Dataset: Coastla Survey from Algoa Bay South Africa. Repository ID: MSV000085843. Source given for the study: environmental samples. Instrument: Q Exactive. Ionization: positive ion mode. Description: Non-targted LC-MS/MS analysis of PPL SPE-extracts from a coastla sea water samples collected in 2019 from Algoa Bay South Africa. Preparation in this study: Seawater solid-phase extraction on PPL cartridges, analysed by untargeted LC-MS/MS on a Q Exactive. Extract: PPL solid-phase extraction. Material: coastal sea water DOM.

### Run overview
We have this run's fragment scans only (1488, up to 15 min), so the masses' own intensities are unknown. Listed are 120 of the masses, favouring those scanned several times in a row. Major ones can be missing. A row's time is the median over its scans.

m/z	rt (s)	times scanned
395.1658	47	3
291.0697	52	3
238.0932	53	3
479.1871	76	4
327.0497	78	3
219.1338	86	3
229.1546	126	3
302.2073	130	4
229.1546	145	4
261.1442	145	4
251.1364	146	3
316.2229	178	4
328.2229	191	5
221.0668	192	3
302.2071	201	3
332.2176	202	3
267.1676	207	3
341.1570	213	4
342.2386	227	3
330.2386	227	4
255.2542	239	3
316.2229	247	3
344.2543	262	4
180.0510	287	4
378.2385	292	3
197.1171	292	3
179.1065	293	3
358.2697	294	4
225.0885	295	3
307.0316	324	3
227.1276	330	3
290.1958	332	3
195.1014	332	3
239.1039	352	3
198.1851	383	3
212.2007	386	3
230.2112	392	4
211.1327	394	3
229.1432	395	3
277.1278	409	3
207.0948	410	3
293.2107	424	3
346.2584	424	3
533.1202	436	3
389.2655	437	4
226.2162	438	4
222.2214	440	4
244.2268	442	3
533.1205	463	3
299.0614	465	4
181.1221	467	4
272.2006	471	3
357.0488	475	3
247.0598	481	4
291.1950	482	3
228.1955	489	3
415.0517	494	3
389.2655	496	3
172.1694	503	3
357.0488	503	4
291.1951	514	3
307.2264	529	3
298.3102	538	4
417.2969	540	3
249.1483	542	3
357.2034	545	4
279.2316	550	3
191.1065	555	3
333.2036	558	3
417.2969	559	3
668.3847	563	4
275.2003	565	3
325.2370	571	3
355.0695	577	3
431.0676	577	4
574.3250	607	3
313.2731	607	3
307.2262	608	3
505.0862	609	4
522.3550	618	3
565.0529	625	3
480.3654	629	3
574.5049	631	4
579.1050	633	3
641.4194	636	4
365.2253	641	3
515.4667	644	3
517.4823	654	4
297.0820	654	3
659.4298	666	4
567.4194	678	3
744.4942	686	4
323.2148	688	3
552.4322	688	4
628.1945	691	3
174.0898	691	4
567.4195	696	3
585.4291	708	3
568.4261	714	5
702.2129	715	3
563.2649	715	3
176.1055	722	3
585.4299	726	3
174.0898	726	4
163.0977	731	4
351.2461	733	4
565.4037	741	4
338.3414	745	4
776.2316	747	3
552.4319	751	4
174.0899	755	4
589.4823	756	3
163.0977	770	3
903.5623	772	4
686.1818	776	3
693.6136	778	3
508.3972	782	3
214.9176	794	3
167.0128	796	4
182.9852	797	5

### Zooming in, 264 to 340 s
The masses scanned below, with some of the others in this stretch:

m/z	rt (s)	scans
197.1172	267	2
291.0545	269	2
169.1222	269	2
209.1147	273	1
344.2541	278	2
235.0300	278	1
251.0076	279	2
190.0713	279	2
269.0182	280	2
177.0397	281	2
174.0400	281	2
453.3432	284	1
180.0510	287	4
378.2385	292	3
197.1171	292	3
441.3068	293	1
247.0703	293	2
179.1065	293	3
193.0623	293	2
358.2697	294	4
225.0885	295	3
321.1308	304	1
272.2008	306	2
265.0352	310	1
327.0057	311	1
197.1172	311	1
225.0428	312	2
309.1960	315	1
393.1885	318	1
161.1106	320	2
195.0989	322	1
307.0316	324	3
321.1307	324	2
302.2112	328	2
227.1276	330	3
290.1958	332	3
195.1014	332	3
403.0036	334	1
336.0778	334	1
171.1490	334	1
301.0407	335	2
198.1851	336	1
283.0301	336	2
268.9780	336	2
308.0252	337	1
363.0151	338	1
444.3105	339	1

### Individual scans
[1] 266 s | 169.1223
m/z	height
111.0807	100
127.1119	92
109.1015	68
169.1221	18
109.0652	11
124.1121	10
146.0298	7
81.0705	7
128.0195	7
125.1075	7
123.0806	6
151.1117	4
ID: Composition C10H17O2+; not identified further.
Fragment ions: 81.0705 C6H9+ loss of C4H8O2 | 109.0652 C7H9O+ loss of C3H8O | 109.1015 C8H13+ loss of C2H4O2 | 111.0807 C7H11O+ loss of C3H6O | 123.0806 C8H11O+ loss of C2H6O | 127.1119 C8H15O+ loss of C2H2O | 151.1117 C10H15O+ loss of H2O | 169.1221 C10H17O2+ precursor

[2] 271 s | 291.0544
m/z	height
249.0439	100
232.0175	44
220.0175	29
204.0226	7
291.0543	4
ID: Best ion formula, uncertain: C12H11N4O3S+.
Fragment ions: 204.0226 C9H6N3OS+ loss of C3H5NO2 | 220.0175 C9H6N3O2S+ loss of C3H5NO | 232.0175 C10H6N3O2S+ loss of C2H5NO | 249.0439 C10H9N4O2S+ loss of C2H2O | 291.0543 C12H11N4O3S+ precursor

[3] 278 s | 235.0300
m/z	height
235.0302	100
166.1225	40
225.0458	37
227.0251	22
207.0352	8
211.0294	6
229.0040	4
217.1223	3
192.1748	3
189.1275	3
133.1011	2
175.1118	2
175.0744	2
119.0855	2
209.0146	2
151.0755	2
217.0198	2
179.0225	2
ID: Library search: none. Formula: undetermined. Mass differences fit CO to 207.0352.

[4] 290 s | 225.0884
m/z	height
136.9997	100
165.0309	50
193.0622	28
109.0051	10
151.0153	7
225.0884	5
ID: Likely formula C8H17O5P ([M+H]+, ion C8H18O5P+). Class: Organic phosphonic acids and derivatives.
Structure candidates for C8H17O5P [M+H]+, most likely first: methyl 3-diethoxyphosphorylpropanoate, CCOP(=O)(CCC(=O)OC)OCC, p=17% | 1-diethoxyphosphoryl-3-methoxypropan-2-one, CCOP(=O)(CC(=O)COC)OCC, p=6% | not listed, p=77%
Fragment ions: 109.0051 C2H6O3P+ | 136.9997 C3H6O4P+ loss of C5H12O | 151.0153 C4H8O4P+ loss of C4H10O | 165.0309 C5H10O4P+ loss of C3H8O | 193.0622 C7H14O4P+ loss of CH4O | 225.0884 C8H18O5P+ precursor

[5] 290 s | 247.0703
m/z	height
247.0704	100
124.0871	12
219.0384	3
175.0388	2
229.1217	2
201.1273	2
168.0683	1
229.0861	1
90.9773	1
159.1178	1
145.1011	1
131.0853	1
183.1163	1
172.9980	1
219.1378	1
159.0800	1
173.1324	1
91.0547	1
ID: Elutes with scan 4, and together they fit one molecule, C8H17O5P, as [M+H]+ there and [M+Na]+ here. So this ion is probably C8H17NaO5P+.

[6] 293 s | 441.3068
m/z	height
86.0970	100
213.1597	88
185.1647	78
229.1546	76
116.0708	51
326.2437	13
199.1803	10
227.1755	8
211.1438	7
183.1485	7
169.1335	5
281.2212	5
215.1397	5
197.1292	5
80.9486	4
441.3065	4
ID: Likely formula C22H40N4O5 ([M+H]+, ion C22H41N4O5+).
Fragment ions: 86.0970 C5H12N+ | 116.0708 C5H10NO2+ | 169.1335 C9H17N2O+ | 183.1485 C10H19N2O+ | 185.1647 C10H21N2O+ | 197.1292 C10H17N2O2+ | 199.1803 C11H23N2O+ | 211.1438 C11H19N2O2+ | 213.1597 C11H21N2O2+ | 215.1397 C10H19N2O3+ | 227.1755 C12H23N2O2+ | 229.1546 C11H21N2O3+ | 326.2437 C17H32N3O3+ | 441.3065 C22H41N4O5+ precursor

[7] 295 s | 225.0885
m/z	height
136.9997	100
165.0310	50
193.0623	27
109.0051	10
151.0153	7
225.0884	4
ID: Likely formula C8H17O5P ([M+H]+, ion C8H18O5P+). Class: Organic phosphonic acids and derivatives.
Structure candidates for C8H17O5P [M+H]+, most likely first: methyl 3-diethoxyphosphorylpropanoate, CCOP(=O)(CCC(=O)OC)OCC, p=17% | 1-diethoxyphosphoryl-3-methoxypropan-2-one, CCOP(=O)(CC(=O)COC)OCC, p=6% | not listed, p=77%
Fragment ions: 109.0051 C2H6O3P+ | 136.9997 C3H6O4P+ loss of C5H12O | 151.0153 C4H8O4P+ loss of C4H10O | 165.0310 C5H10O4P+ loss of C3H8O | 193.0623 C7H14O4P+ loss of CH4O | 225.0884 C8H18O5P+ precursor

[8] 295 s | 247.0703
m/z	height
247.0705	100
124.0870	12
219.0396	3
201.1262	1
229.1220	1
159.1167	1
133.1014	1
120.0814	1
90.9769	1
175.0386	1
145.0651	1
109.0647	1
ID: Appears at about the same time as scan 4, and the two masses fit one molecule, C8H17O5P, as [M+H]+ there and [M+Na]+ here. That would make the ion C8H17NaO5P+.
Fragment ions: 109.0647 C7H9O+ | 219.0396 C6H13NaO5P+ loss of C2H4 | 247.0705 C8H17NaO5P+ precursor

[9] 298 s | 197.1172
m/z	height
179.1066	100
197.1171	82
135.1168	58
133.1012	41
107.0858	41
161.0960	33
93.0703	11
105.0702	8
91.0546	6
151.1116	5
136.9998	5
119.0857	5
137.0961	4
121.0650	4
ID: Loliolide, C11H16O3, [M+H]+, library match (level 2). SMILES CC1(C)CC(O)CC2(C)OC(=O)C=C12. Belongs to Organoheterocyclic compounds > Benzofurans.
Fragment ions: 91.0546 C7H7+ | 93.0703 C7H9+ | 105.0702 C8H9+ loss of C3H8O3 | 107.0858 C8H11+ loss of C3H6O3 | 119.0857 C9H11+ loss of C2H6O3 | 121.0650 C8H9O+ loss of C3H8O2 | 133.1012 C10H13+ loss of CH2O2 + H2O | 135.1168 C10H15+ loss of CH2O3 | 137.0961 C9H13O+ loss of C2H4O2 | 151.1116 C10H15O+ loss of CH2O2 | 161.0960 C11H13O+ loss of 2 H2O | 179.1066 C11H15O2+ loss of H2O | 197.1171 C11H17O3+ precursor

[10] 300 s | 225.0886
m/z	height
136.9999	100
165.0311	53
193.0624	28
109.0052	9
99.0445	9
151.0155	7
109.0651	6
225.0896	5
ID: Likely formula C8H17O5P ([M+H]+, ion C8H18O5P+). Class: Organic phosphonic acids and derivatives.
Structure candidates for C8H17O5P [M+H]+, most likely first: methyl 3-diethoxyphosphorylpropanoate, CCOP(=O)(CCC(=O)OC)OCC, p=16% | 1-diethoxyphosphoryl-3-methoxypropan-2-one, CCOP(=O)(CC(=O)COC)OCC, p=6% | not listed, p=78%
Fragment ions: 99.0445 C5H7O2+ | 109.0052 C2H6O3P+ | 109.0651 C7H9O+ | 136.9999 C3H6O4P+ loss of C5H12O | 151.0155 C4H8O4P+ loss of C4H10O | 165.0311 C5H10O4P+ loss of C3H8O | 193.0624 C7H14O4P+ loss of CH4O | 225.0896 C8H18O5P+ precursor

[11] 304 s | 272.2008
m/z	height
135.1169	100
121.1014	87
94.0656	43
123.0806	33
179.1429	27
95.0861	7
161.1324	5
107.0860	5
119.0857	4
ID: Composition C18H26NO+; not identified further.
Fragment ions: 94.0656 C6H8N+ | 95.0861 C7H11+ | 107.0860 C8H11+ | 119.0857 C9H11+ | 121.1014 C9H13+ | 123.0806 C8H11O+ | 135.1169 C10H15+ | 161.1324 C12H17+ | 179.1429 C12H19O+ loss of C6H7N

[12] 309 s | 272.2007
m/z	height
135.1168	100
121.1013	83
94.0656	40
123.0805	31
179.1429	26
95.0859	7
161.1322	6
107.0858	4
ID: Composition C18H26NO+; not identified further.
Fragment ions: 94.0656 C6H8N+ | 95.0859 C7H11+ | 107.0858 C8H11+ | 121.1013 C9H13+ | 123.0805 C8H11O+ | 135.1168 C10H15+ | 161.1322 C12H17+ | 179.1429 C12H19O+ loss of C6H7N

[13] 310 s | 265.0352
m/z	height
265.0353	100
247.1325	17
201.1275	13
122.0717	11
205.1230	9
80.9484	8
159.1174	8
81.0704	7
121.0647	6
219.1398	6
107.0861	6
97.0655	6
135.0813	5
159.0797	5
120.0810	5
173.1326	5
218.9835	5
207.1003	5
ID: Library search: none. Formula: undetermined. Small ions: 121.0647 C8H9O+.

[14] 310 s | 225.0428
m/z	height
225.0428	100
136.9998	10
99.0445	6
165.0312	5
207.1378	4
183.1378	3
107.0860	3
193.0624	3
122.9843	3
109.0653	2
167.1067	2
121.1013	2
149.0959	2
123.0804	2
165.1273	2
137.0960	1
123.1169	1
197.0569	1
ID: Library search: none. Formula: undetermined. Small ions: 109.0653 C7H9O+, 99.0445 C5H7O2+.

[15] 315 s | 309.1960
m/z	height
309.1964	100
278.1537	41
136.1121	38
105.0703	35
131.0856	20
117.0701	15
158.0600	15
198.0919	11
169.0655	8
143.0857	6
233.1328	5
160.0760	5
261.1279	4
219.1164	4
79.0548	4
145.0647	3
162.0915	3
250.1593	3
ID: Composition C20H25N2O+; not identified further.
Fragment ions: 79.0548 C6H7+ | 105.0703 C8H9+ | 117.0701 C9H9+ | 131.0856 C10H11+ | 136.1121 C9H14N+ | 143.0857 C11H11+ | 145.0647 C10H9O+ | 158.0600 C10H8NO+ | 160.0760 C10H10NO+ | 162.0915 C10H12NO+ | 169.0655 C12H9O+ | 198.0919 C13H12NO+ | 219.1164 C17H15+ loss of C3H10N2O | 233.1328 C18H17+ loss of C2H8N2O | 250.1593 C18H20N+ loss of C2H5NO | 278.1537 C19H20NO+ loss of CH5N | 309.1964 C20H25N2O+ precursor

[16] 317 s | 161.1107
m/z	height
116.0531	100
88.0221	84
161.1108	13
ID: Likely formula C7H16N2S ([M+H]+, ion C7H17N2S+). Class: Thioureas.
Structure candidates for C7H16N2S [M+H]+, most likely first: 1,1-diethyl-3,3-dimethylthiourea, CCN(CC)C(=S)N(C)C, p=27% | not listed, p=73%
Fragment ions: 88.0221 C3H6NS+ loss of C4H11N | 116.0531 C5H10NS+ loss of C2H7N | 161.1108 C7H17N2S+ precursor

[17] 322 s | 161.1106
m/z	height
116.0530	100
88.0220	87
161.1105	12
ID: Likely formula C7H16N2S ([M+H]+, ion C7H17N2S+). Class: Thioureas.
Structure candidates for C7H16N2S [M+H]+, most likely first: 1,1-diethyl-3,3-dimethylthiourea, CCN(CC)C(=S)N(C)C, p=27% | not listed, p=73%
Fragment ions: 88.0220 C3H6NS+ loss of C4H11N | 116.0530 C5H10NS+ loss of C2H7N | 161.1105 C7H17N2S+ precursor

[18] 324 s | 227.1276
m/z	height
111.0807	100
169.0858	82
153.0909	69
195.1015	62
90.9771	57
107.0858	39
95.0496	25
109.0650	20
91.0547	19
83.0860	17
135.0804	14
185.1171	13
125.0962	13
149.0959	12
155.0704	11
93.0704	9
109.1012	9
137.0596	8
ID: Composition C12H19O4+; not identified further. Class: Keto acids and derivatives.
Fragment ions: 83.0860 C6H11+ | 91.0547 C7H7+ | 93.0704 C7H9+ | 95.0496 C6H7O+ | 107.0858 C8H11+ | 109.0650 C7H9O+ | 109.1012 C8H13+ | 111.0807 C7H11O+ | 125.0962 C8H13O+ | 135.0804 C9H11O+ loss of C3H8O3 | 137.0596 C8H9O2+ loss of C4H10O2 | 149.0959 C10H13O+ loss of C2H6O3 | 153.0909 C9H13O2+ loss of C3H6O2 | 155.0704 C8H11O3+ loss of C4H8O | 169.0858 C9H13O3+ loss of C3H6O | 185.1171 C10H17O3+ loss of C2H2O | 195.1015 C11H15O3+ loss of CH4O

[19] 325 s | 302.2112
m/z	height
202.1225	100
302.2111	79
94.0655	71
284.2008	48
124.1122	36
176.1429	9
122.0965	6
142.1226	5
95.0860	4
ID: Likely formula C19H27NO2 ([M+H]+, ion C19H28NO2+).
Fragment ions: 94.0655 C6H8N+ | 95.0860 C7H11+ | 122.0965 C8H12N+ | 124.1122 C8H14N+ | 142.1226 C8H16NO+ | 176.1429 C12H18N+ | 202.1225 C13H16NO+ | 284.2008 C19H26NO+ loss of H2O | 302.2111 C19H28NO2+ precursor

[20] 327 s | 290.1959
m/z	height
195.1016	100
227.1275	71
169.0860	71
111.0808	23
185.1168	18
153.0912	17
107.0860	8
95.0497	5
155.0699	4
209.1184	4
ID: Likely formula C14H24O5 ([M+NH4]+, ion C14H28NO5+).
Fragment ions: 95.0497 C6H7O+ | 107.0860 C8H11+ | 111.0808 C7H11O+ | 153.0912 C9H13O2+ | 155.0699 C8H11O3+ | 185.1168 C10H17O3+ | 195.1016 C11H15O3+ | 209.1184 C12H17O3+ | 227.1275 C12H19O4+

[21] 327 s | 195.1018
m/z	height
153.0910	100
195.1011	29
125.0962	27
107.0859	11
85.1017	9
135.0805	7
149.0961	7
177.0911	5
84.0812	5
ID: Composition C11H15O3+; not identified further.
Fragment ions: 107.0859 C8H11+ loss of C3H4O3 | 125.0962 C8H13O+ loss of C3H2O2 | 135.0805 C9H11O+ loss of C2H4O2 | 149.0961 C10H13O+ loss of CH2O2 | 153.0910 C9H13O2+ loss of C2H2O | 177.0911 C11H13O2+ loss of H2O | 195.1011 C11H15O3+ precursor

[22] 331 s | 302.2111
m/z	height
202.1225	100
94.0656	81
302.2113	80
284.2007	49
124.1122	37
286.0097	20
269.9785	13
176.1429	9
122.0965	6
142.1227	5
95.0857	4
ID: Likely formula C19H27NO2 ([M+H]+, ion C19H28NO2+).
Fragment ions: 94.0656 C6H8N+ | 95.0857 C7H11+ | 122.0965 C8H12N+ | 124.1122 C8H14N+ | 142.1227 C8H16NO+ | 176.1429 C12H18N+ | 202.1225 C13H16NO+ | 284.2007 C19H26NO+ loss of H2O | 302.2113 C19H28NO2+ precursor

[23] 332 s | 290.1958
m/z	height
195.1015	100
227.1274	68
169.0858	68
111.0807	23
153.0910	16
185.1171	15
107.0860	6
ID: Likely formula C14H24O5 ([M+NH4]+, ion C14H28NO5+).
Fragment ions: 107.0860 C8H11+ | 111.0807 C7H11O+ | 153.0910 C9H13O2+ | 185.1171 C10H17O3+ | 195.1015 C11H15O3+ | 227.1274 C12H19O4+

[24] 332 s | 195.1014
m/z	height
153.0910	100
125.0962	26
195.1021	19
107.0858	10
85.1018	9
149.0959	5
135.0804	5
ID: Composition C11H15O3+; not identified further.
Fragment ions: 107.0858 C8H11+ loss of C3H4O3 | 125.0962 C8H13O+ loss of C3H2O2 | 135.0804 C9H11O+ loss of C2H4O2 | 149.0959 C10H13O+ loss of CH2O2 | 153.0910 C9H13O2+ loss of C2H2O | 195.1021 C11H15O3+ precursor

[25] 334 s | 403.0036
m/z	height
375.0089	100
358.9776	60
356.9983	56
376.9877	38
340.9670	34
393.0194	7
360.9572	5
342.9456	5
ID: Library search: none. Candidate ion formulas, none certain: C19H12ClO6S+ 0.14. Mass differences fit CO to 375.0089, CH2O2 to 356.9983.

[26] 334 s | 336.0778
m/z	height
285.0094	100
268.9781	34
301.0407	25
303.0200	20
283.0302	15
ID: Reads as siloxane background ion.

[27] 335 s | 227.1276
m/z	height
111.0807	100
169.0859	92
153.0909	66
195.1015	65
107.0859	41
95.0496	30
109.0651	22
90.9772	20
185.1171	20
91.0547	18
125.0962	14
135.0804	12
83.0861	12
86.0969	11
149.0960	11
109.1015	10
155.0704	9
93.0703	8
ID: Level 4: C12H19O4+.
Fragment ions: 83.0861 C6H11+ | 91.0547 C7H7+ | 93.0703 C7H9+ | 95.0496 C6H7O+ | 107.0859 C8H11+ | 109.0651 C7H9O+ | 109.1015 C8H13+ | 111.0807 C7H11O+ | 125.0962 C8H13O+ | 135.0804 C9H11O+ loss of C3H8O3 | 149.0960 C10H13O+ loss of C2H6O3 | 153.0909 C9H13O2+ loss of C3H6O2 | 155.0704 C8H11O3+ loss of C4H8O | 169.0859 C9H13O3+ loss of C3H6O | 185.1171 C10H17O3+ loss of C2H2O | 195.1015 C11H15O3+ loss of CH4O

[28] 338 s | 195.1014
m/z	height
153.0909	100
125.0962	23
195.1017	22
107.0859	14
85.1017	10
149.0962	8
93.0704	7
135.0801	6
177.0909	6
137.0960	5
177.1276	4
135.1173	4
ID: Composition C11H15O3+; not identified further.
Fragment ions: 93.0704 C7H9+ | 107.0859 C8H11+ loss of C3H4O3 | 125.0962 C8H13O+ loss of C3H2O2 | 135.0801 C9H11O+ loss of C2H4O2 | 137.0960 C9H13O+ loss of C2H2O2 | 149.0962 C10H13O+ loss of CH2O2 | 153.0909 C9H13O2+ loss of C2H2O | 177.0909 C11H13O2+ loss of H2O | 195.1017 C11H15O3+ precursor

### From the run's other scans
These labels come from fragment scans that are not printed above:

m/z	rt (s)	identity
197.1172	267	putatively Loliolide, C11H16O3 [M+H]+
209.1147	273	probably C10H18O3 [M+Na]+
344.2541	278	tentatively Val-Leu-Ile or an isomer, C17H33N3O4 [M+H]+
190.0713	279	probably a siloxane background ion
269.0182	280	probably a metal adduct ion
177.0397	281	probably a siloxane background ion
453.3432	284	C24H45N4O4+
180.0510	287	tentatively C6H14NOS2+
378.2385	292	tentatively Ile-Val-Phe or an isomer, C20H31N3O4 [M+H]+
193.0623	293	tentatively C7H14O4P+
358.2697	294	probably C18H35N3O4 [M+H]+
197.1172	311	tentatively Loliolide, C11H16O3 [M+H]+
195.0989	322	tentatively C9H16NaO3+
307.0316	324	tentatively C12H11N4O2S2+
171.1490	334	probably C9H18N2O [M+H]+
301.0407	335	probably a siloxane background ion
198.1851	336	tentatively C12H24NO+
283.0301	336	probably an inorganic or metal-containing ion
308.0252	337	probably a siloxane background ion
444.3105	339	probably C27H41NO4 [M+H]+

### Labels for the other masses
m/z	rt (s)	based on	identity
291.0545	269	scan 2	tentatively C12H11N4O3S+
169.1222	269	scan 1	C10H17O2+
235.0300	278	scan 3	not assigned
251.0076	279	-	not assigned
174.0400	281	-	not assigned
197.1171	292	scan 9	putatively Loliolide, C11H16O3 [M+H]+
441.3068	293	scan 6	probably C22H40N4O5 [M+H]+
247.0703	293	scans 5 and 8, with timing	probably [M+Na]+ of the molecule that gives 225.0885 (C8H17O5P)
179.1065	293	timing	probably [M+H-H2O]+ of the molecule that gives 197.1171 (putatively Loliolide)
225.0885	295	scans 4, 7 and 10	probably C8H17O5P [M+H]+
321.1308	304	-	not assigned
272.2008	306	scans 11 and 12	C18H26NO+
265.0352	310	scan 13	not assigned
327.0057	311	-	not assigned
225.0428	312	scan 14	not assigned
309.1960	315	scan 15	C20H25N2O+
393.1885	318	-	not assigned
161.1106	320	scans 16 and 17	probably C7H16N2S [M+H]+
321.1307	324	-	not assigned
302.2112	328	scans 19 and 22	probably C19H27NO2 [M+H]+
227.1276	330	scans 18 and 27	C12H19O4+
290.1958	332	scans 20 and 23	probably C14H24O5 [M+NH4]+
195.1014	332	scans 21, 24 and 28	C11H15O3+
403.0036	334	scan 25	not assigned
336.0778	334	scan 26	probably a siloxane background ion
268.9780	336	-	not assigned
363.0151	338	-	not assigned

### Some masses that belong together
- At 292 s, 2 masses probably come from one molecule, putatively Loliolide (C11H16O3): 197.1171 [M+H]+ and 179.1065 [M+H-H2O]+.
- At 295 s, 2 masses probably come from one molecule, C8H17O5P: 225.0885 [M+H]+ and 247.0703 [M+Na]+.